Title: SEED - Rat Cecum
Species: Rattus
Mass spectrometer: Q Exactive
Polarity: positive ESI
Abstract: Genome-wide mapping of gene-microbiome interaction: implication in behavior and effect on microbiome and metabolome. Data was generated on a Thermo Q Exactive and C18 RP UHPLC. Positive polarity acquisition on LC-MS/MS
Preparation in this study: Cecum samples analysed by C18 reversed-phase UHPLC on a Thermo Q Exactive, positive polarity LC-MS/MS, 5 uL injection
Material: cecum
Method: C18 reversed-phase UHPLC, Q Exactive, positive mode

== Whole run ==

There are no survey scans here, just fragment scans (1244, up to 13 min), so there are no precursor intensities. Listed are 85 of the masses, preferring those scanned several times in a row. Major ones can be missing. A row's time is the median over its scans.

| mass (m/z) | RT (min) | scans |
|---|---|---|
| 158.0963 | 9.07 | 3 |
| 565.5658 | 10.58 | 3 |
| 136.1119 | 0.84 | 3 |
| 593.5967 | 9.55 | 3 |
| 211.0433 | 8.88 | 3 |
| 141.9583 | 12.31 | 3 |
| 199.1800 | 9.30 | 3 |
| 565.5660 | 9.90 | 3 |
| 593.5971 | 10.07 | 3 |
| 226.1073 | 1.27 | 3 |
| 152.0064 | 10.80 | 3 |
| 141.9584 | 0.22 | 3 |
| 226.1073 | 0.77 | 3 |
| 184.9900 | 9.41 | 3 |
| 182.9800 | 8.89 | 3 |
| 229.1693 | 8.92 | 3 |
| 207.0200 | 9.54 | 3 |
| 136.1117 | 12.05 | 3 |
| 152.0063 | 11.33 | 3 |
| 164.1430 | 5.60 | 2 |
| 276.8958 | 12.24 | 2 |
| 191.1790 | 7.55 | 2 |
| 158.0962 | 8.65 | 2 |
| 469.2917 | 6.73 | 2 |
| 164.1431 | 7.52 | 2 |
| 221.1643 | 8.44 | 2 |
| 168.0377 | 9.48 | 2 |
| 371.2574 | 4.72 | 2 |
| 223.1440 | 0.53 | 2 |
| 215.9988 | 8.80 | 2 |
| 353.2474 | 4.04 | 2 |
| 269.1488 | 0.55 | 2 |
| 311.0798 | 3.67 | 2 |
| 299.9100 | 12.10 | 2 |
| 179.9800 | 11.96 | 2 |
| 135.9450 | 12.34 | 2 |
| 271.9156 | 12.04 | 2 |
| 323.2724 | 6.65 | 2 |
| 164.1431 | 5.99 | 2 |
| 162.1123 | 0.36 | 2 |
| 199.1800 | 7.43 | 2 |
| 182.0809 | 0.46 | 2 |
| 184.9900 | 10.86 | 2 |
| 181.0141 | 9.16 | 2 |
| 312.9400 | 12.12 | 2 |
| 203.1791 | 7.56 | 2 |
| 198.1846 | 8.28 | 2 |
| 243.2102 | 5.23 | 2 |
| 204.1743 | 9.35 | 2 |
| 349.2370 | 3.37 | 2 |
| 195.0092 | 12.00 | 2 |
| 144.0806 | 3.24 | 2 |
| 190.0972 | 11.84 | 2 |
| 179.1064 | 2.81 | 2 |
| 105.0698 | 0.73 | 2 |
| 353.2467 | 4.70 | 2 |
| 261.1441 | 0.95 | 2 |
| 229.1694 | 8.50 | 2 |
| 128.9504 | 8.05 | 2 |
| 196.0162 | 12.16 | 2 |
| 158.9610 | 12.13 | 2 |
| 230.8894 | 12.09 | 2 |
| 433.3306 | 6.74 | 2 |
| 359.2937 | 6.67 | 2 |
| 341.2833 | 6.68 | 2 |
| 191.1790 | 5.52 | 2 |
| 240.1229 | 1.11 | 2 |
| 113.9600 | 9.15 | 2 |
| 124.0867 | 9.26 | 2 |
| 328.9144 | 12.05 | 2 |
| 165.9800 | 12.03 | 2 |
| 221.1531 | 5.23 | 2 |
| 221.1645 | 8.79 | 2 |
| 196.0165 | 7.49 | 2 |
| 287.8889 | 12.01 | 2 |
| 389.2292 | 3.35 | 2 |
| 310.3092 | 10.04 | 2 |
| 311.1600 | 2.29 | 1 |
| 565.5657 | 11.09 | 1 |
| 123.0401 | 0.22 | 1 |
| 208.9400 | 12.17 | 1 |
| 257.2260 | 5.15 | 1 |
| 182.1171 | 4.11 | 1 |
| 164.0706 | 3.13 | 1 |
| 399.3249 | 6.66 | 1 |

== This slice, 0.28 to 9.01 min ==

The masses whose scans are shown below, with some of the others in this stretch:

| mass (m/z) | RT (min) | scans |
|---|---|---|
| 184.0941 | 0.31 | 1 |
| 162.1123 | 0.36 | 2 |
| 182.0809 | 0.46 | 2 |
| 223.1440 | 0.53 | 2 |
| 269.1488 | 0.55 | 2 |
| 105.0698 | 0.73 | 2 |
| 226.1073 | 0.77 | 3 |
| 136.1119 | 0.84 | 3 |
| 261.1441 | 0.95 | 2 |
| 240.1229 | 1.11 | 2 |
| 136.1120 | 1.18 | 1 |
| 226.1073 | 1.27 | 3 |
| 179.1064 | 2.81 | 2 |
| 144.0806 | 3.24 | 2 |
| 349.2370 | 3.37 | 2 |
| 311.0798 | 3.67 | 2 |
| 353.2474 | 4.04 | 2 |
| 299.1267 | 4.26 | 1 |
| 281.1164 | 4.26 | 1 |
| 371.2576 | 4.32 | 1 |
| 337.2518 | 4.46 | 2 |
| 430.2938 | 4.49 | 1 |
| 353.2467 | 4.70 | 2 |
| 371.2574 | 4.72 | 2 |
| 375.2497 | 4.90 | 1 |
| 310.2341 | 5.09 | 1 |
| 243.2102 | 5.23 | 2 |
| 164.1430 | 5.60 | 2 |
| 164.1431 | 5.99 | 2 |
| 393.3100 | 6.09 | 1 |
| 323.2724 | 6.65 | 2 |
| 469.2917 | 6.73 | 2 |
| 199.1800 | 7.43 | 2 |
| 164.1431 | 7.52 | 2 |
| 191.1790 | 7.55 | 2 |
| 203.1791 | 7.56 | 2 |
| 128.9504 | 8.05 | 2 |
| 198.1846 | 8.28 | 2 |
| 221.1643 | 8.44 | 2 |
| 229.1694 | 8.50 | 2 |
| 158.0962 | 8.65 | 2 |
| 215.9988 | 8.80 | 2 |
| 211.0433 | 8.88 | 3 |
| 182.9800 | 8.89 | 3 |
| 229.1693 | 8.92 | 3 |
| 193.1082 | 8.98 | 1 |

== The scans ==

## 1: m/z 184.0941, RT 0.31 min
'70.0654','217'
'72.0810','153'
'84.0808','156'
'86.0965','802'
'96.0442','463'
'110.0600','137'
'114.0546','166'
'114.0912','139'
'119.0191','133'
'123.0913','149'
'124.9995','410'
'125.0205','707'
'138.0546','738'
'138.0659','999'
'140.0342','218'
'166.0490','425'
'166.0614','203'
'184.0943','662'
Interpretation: [M+Na]+ of C7H15NO3; best candidate, uncertain: Carnitine, C[N+](C)(C)CC(O)CC(=O)O.
Annotated peaks:
m/z 70.0654 C4H8N+
m/z 72.0810 C4H10N+
m/z 84.0808 C5H10N+
m/z 86.0965 C5H12N+ (loss of C2H3NaO3)
m/z 96.0442 C5H6NO+
m/z 110.0600 C6H8NO+
m/z 114.0546 C5H8NO2+
m/z 114.0912 C6H12NO+ (loss of CH3NaO2)
m/z 125.0205 C4H6NaO3+ (loss of C3H9N)
m/z 184.0943 precursor
Ranked candidates for C7H16NO3 [M+Na]+:
Carnitine, C[N+](C)(C)CC(O)CC(=O)O, p=0.53
none of these, p=0.47

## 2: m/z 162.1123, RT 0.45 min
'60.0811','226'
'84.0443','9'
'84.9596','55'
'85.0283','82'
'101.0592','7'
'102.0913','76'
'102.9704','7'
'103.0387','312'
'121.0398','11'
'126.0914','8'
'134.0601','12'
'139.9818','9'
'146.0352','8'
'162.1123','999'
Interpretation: Comes out with scan 1, and together they fit one molecule, C7H15NO3, as [M+Na]+ there and [M+H]+ here. So this ion is probably C7H16NO3+.
Annotated peaks:
m/z 60.0811 C3H10N+
m/z 85.0283 C4H5O2+
m/z 102.0913 C5H12NO+ (loss of C2H4O2)
m/z 103.0387 C4H7O3+ (loss of C3H9N)
m/z 162.1123 precursor

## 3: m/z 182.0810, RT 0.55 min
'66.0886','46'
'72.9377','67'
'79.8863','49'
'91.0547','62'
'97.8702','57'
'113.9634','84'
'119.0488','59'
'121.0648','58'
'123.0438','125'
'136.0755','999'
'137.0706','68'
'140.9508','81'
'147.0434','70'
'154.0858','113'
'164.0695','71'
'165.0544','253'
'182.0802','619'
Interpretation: C9H11NO3, [M+H]+: Tyrosine or an isomer (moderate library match). NC(Cc1ccc(O)cc1)C(=O)O.
Annotated peaks:
m/z 91.0547 C7H7+ (loss of C2H5NO3)
m/z 119.0488 C8H7O+ (loss of CH5NO2)
m/z 121.0648 C8H9O+ (loss of CH3NO2)
m/z 123.0438 C7H7O2+ (loss of C2H5NO)
m/z 136.0755 C8H10NO+ (loss of CH2O2)
m/z 147.0434 C9H7O2+ (loss of H2O + NH3)
m/z 165.0544 C9H9O3+ (loss of NH3)
m/z 182.0802 precursor

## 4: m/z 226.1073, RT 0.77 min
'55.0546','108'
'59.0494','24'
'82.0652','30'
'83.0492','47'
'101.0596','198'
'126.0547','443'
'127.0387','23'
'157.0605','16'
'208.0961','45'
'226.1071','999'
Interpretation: Tentative composition C11H16NO4+.
Annotated peaks:
m/z 55.0546 C4H7+
m/z 59.0494 C3H7O+
m/z 82.0652 C5H8N+
m/z 83.0492 C5H7O+
m/z 101.0596 C5H9O2+
m/z 126.0547 C6H8NO2+
m/z 127.0387 C6H7O3+ (loss of C5H9NO)
m/z 208.0961 C11H14NO3+ (loss of H2O)
m/z 226.1071 precursor
Ranked candidates for C11H15NO4 [M+H]+:
5-(3-hydroxy-2-methyl-4-oxo-1-pyridinyl)pentanoic acid, Cc1c(O)c(=O)ccn1CCCCC(=O)O, p=0.35
none of these, p=0.65

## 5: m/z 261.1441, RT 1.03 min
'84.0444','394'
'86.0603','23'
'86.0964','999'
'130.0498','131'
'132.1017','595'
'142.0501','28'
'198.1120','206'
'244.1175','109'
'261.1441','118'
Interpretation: Putatively gamma-Glutamylleucine (C11H20N2O5, [M+H]+): CC(C)CC(NC(=O)CCC(N)C(=O)O)C(=O)O Regioisomers cannot be ruled out by MS2.
Annotated peaks:
m/z 84.0444 C4H6NO+
m/z 86.0603 C4H8NO+
m/z 86.0964 C5H12N+
m/z 130.0498 C5H8NO3+
m/z 132.1017 C6H14NO2+
m/z 142.0501 C6H8NO3+
m/z 198.1120 C10H16NO3+ (loss of CH5NO2)
m/z 244.1175 C11H18NO5+ (loss of NH3)
m/z 261.1441 precursor

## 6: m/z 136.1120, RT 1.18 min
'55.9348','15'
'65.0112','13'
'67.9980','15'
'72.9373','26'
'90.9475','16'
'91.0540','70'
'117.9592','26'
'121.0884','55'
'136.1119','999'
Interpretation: Ion formula C9H14N+; adduct and structure open.
Annotated peaks:
m/z 91.0540 C7H7+ (loss of C2H7N)
m/z 121.0884 C8H11N+•
m/z 136.1119 precursor

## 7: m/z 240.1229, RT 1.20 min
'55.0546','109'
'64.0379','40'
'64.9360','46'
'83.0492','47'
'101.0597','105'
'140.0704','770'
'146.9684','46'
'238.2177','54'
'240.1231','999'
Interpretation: Ion formula C12H18NO4+; adduct and structure open.
Annotated peaks:
m/z 55.0546 C4H7+
m/z 83.0492 C5H7O+
m/z 101.0597 C5H9O2+
m/z 140.0704 C7H10NO2+
m/z 240.1231 precursor
Ranked candidates for C12H17NO4 [M+H]+:
CCc1c(O)c(=O)ccn1CCCCC(=O)O (in silico), p=0.17
none of these, p=0.83

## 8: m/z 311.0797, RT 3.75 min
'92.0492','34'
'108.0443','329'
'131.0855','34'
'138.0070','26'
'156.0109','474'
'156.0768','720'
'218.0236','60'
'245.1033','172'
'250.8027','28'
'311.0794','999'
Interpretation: Sulfadimethoxine, C12H14N4O4S, [M+H]+, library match (level 2). SMILES COc1cc(NS(=O)(=O)c2ccc(N)cc2)nc(OC)n1.
Annotated peaks:
m/z 108.0443 C6H6NO+
m/z 156.0109 C6H6NO2S+ from *S(=O)(=O)c1ccc(N)cc1
m/z 156.0768 C6H10N3O2+ from *Nc1cc(OC)nc(OC)n1
m/z 218.0236 C6H8N3O4S+ from *S(=O)(=O)Nc1cc(OC)nc(OC)n1
m/z 245.1033 C12H13N4O2+ (loss of H2O2S)
m/z 311.0794 precursor

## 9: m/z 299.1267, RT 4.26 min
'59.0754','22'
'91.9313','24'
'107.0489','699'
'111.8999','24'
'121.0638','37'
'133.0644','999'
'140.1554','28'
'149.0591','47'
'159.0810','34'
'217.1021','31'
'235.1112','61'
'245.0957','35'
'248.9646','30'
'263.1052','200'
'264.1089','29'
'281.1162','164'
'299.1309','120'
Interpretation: C18H18O4, seen as [M+H]+. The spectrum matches Enterolactone, O=C1OCC(Cc2cccc(O)c2)C1Cc1cccc(O)c1 (MSI level 2).
Annotated peaks:
m/z 107.0489 C7H7O+ from *Cc1cccc(O)c1
m/z 121.0638 C8H9O+
m/z 133.0644 C9H9O+
m/z 149.0591 C9H9O2+
m/z 159.0810 C11H11O+
m/z 235.1112 C17H15O+ (loss of CH2O2 + H2O)
m/z 245.0957 C18H13O+ (loss of 3 H2O)
m/z 263.1052 C18H15O2+ (loss of 2 H2O)
m/z 281.1162 C18H17O3+ (loss of H2O)
m/z 299.1309 precursor

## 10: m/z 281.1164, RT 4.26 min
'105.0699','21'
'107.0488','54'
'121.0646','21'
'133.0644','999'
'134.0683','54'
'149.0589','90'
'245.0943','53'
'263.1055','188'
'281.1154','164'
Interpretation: Elutes with scan 9, and the two masses fit one molecule, C18H18O4, as [M+H]+ there and [M+H-H2O]+ here. The ion is then C18H17O3+.
Annotated peaks:
m/z 107.0488 C7H7O+
m/z 133.0644 C9H9O+
m/z 149.0589 C9H9O2+
m/z 263.1055 C18H15O2+ (loss of H2O)
m/z 281.1154 precursor

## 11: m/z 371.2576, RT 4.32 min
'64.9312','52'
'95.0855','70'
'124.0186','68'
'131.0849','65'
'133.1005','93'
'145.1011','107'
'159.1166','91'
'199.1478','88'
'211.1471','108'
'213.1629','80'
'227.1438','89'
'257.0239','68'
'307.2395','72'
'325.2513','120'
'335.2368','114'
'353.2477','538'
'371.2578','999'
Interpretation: Ion formula C24H35O3+; adduct and structure open.
Annotated peaks:
m/z 95.0855 C7H11+
m/z 131.0849 C10H11+
m/z 133.1005 C10H13+
m/z 145.1011 C11H13+
m/z 159.1166 C12H15+
m/z 199.1478 C15H19+
m/z 211.1471 C16H19+
m/z 213.1629 C16H21+
m/z 325.2513 C23H33O+ (loss of CH2O2)
m/z 335.2368 C24H31O+ (loss of 2 H2O)
m/z 353.2477 C24H33O2+ (loss of H2O)
m/z 371.2578 precursor
Ranked candidates:
3,12-Diketocholanic acid, CC(CCC(=O)O)C1CCC2C3CCC4CC(=O)CCC4(C)C3CC(=O)C12C as [M+H-H2O]+, p=0.23
3-alpha-7-beta-12-keto, CC(CCC(=O)O)C1CCC2C3C(O)CC4CC(O)CCC4(C)C3CC(=O)C12C as [M+H-2H2O]+, p=0.10
3alpha,12beta-Dihydroxy-11-oxo-5beta-cholan-24-oic Acid, CC(CCC(=O)O)C1CCC2C3CCC4CC(O)CCC4(C)C3C(=O)C(O)C12C as [M+H-2H2O]+, p=0.06
CC(CCC(=O)O)C1CCC2C3CCC4CC(O)CC(=O)C4(C)C3CC(O)C12C as [M+H-2H2O]+, p=0.03
none of these, p=0.58

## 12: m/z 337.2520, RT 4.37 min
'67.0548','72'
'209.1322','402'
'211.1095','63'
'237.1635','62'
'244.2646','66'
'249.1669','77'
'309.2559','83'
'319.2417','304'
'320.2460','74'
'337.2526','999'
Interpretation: Ion formula C24H33O+; adduct and structure open.
Annotated peaks:
m/z 67.0548 C5H7+
m/z 209.1322 C16H17+
m/z 237.1635 C18H21+
m/z 309.2559 C23H33+ (loss of CO)
m/z 319.2417 C24H31+ (loss of H2O)
m/z 337.2526 precursor
Ranked candidates for C24H32O [M+H]+:
CCCCCC1OC(c2ccccc2)=C2CC(C)=C(C)CC23CCC13, p=0.10
CCCCCC1=CC=C(CCCCC)C2C3OC(c4ccccc43)C12, p=0.07
CCCCCC1=CC2C3OC(c4ccccc43)C2C(CCCCC)=C1, p=0.07
CCC1CCC2C1(C)CC=C1C=C3C(C)=C(C)C=CC34CC(C)C12O4, p=0.05
none of these, p=0.71

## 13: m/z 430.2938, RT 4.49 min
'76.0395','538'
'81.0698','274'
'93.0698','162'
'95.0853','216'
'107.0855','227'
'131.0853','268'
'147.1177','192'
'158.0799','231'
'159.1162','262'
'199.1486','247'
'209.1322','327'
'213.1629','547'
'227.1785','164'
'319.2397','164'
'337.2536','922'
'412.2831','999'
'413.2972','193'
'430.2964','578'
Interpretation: [M+H-2H2O]+ of C26H43NO6; best candidate, uncertain: glycocholic acid, CC(CCC(=O)NCC(=O)O)C1CCC2C3C(O)CC4CC(O)CCC4(C)C3CC(O)C12C.
Annotated peaks:
m/z 76.0395 C2H6NO2+
m/z 81.0698 C6H9+
m/z 93.0698 C7H9+
m/z 95.0853 C7H11+
m/z 107.0855 C8H11+
m/z 131.0853 C10H11+
m/z 158.0799 C7H12NO3+
m/z 159.1162 C12H15+
m/z 199.1486 C15H19+
m/z 209.1322 C16H17+
m/z 213.1629 C16H21+
m/z 227.1785 C17H23+
m/z 412.2831 C26H38NO3+ (loss of H2O)
m/z 430.2964 precursor
Ranked candidates for C26H43NO6 [M+H-2H2O]+:
glycocholic acid, CC(CCC(=O)NCC(=O)O)C1CCC2C3C(O)CC4CC(O)CCC4(C)C3CC(O)C12C, p=0.53
CC(CCC(=O)NCC(=O)O)C1CCC2C3(O)CCC4CC(O)CCC4(C)C3CC(O)C12C, p=0.07
none of these, p=0.40

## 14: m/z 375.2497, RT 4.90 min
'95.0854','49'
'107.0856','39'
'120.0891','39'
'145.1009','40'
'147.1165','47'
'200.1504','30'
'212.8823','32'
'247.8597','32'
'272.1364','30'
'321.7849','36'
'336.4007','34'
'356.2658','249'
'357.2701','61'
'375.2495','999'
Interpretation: Tentative composition C21H36NaO4+. Another ion of the same compound would help confirm this.

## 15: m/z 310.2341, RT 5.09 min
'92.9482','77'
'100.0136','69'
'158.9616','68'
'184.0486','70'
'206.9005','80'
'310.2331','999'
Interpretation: Ion formula C16H33NNaO3+; adduct and structure open. Another ion of the same compound would help confirm this.

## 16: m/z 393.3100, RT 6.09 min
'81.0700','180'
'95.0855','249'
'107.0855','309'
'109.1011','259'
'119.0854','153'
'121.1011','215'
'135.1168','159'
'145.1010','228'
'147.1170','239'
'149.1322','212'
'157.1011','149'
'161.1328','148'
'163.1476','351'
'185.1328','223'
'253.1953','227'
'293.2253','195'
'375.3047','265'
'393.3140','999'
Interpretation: Small ions: 163.1476 C12H19+, 161.1328 C12H17+, 157.1011 C12H13+, 149.1322 C11H17+, 147.1170 C11H15+, 145.1010 C11H13+, 135.1168 C10H15+, 121.1011 C9H13+, 119.0854 C9H11+, 109.1011 C8H13+, 107.0855 C8H11+, 95.0855 C7H11+, 81.0700 C6H9+.

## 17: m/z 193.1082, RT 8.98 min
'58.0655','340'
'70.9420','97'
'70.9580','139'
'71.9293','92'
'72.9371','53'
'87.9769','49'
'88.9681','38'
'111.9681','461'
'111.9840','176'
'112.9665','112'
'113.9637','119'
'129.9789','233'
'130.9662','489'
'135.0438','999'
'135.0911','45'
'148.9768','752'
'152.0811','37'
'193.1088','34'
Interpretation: Tentative composition C9H13N4O+. Another ion of the same compound would help confirm this. Some main peaks are unassigned, so the spectrum may be mixed.

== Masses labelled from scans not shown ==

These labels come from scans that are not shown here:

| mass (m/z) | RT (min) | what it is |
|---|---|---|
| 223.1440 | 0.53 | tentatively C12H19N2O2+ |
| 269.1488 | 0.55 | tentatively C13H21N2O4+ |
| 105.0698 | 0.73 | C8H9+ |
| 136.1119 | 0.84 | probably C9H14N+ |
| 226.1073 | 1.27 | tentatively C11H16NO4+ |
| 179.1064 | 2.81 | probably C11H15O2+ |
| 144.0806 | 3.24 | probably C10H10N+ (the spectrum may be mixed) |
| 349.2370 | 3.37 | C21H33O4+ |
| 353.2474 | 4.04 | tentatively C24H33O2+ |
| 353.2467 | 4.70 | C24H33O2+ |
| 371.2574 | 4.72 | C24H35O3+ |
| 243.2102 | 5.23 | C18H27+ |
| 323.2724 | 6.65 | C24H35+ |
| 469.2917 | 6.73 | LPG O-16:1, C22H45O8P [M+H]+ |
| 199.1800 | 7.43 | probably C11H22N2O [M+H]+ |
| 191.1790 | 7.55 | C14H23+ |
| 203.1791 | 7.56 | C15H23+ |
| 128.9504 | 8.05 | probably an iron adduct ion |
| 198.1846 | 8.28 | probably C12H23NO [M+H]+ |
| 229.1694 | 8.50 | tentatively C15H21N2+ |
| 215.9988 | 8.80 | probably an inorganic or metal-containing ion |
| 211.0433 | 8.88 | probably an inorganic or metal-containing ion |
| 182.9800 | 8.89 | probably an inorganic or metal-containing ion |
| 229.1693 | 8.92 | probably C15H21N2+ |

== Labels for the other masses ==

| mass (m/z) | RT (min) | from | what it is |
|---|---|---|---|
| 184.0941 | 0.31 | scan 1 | tentatively Carnitine, C7H15NO3 [M+Na]+ |
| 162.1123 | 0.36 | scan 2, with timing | probably [M+H]+ of the molecule that gives 184.0941 (tentatively Carnitine) |
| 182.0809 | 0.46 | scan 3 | tentatively Tyrosine or an isomer, C9H11NO3 [M+H]+ |
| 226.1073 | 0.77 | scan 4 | tentatively C11H16NO4+ |
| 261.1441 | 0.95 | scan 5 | putatively gamma-Glutamylleucine or an isomer, C11H20N2O5 [M+H]+ |
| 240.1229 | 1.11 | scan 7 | C12H18NO4+ |
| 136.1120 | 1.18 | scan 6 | C9H14N+ |
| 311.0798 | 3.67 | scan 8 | putatively Sulfadimethoxine, C12H14N4O4S [M+H]+, often an added standard |
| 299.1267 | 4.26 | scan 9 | putatively Enterolactone, C18H18O4 [M+H]+ |
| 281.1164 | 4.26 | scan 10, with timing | probably [M+H-H2O]+ of the molecule that gives 299.1267 (putatively Enterolactone) |
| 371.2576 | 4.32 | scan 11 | C24H35O3+ |
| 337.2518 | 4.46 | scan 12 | C24H33O+ |
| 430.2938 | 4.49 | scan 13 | tentatively glycocholic acid, C26H43NO6 [M+H-2H2O]+ |
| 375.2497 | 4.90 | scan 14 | tentatively C21H36NaO4+ |
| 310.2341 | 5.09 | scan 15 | probably C16H33NNaO3+ |
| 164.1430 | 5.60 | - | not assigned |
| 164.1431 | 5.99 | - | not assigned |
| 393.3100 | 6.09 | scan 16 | not assigned |
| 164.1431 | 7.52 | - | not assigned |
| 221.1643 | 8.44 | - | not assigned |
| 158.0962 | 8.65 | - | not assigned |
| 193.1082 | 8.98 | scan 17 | tentatively C9H13N4O+ (the spectrum may be mixed) |

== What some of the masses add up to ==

- At 0.31 min, 2 masses probably come from one molecule, tentatively Carnitine (C7H15NO3): 184.0941 [M+Na]+ and 162.1123 [M+H]+.
- At 4.26 min, 2 masses probably come from one molecule, putatively Enterolactone (C18H18O4): 299.1267 [M+H]+ and 281.1164 [M+H-H2O]+.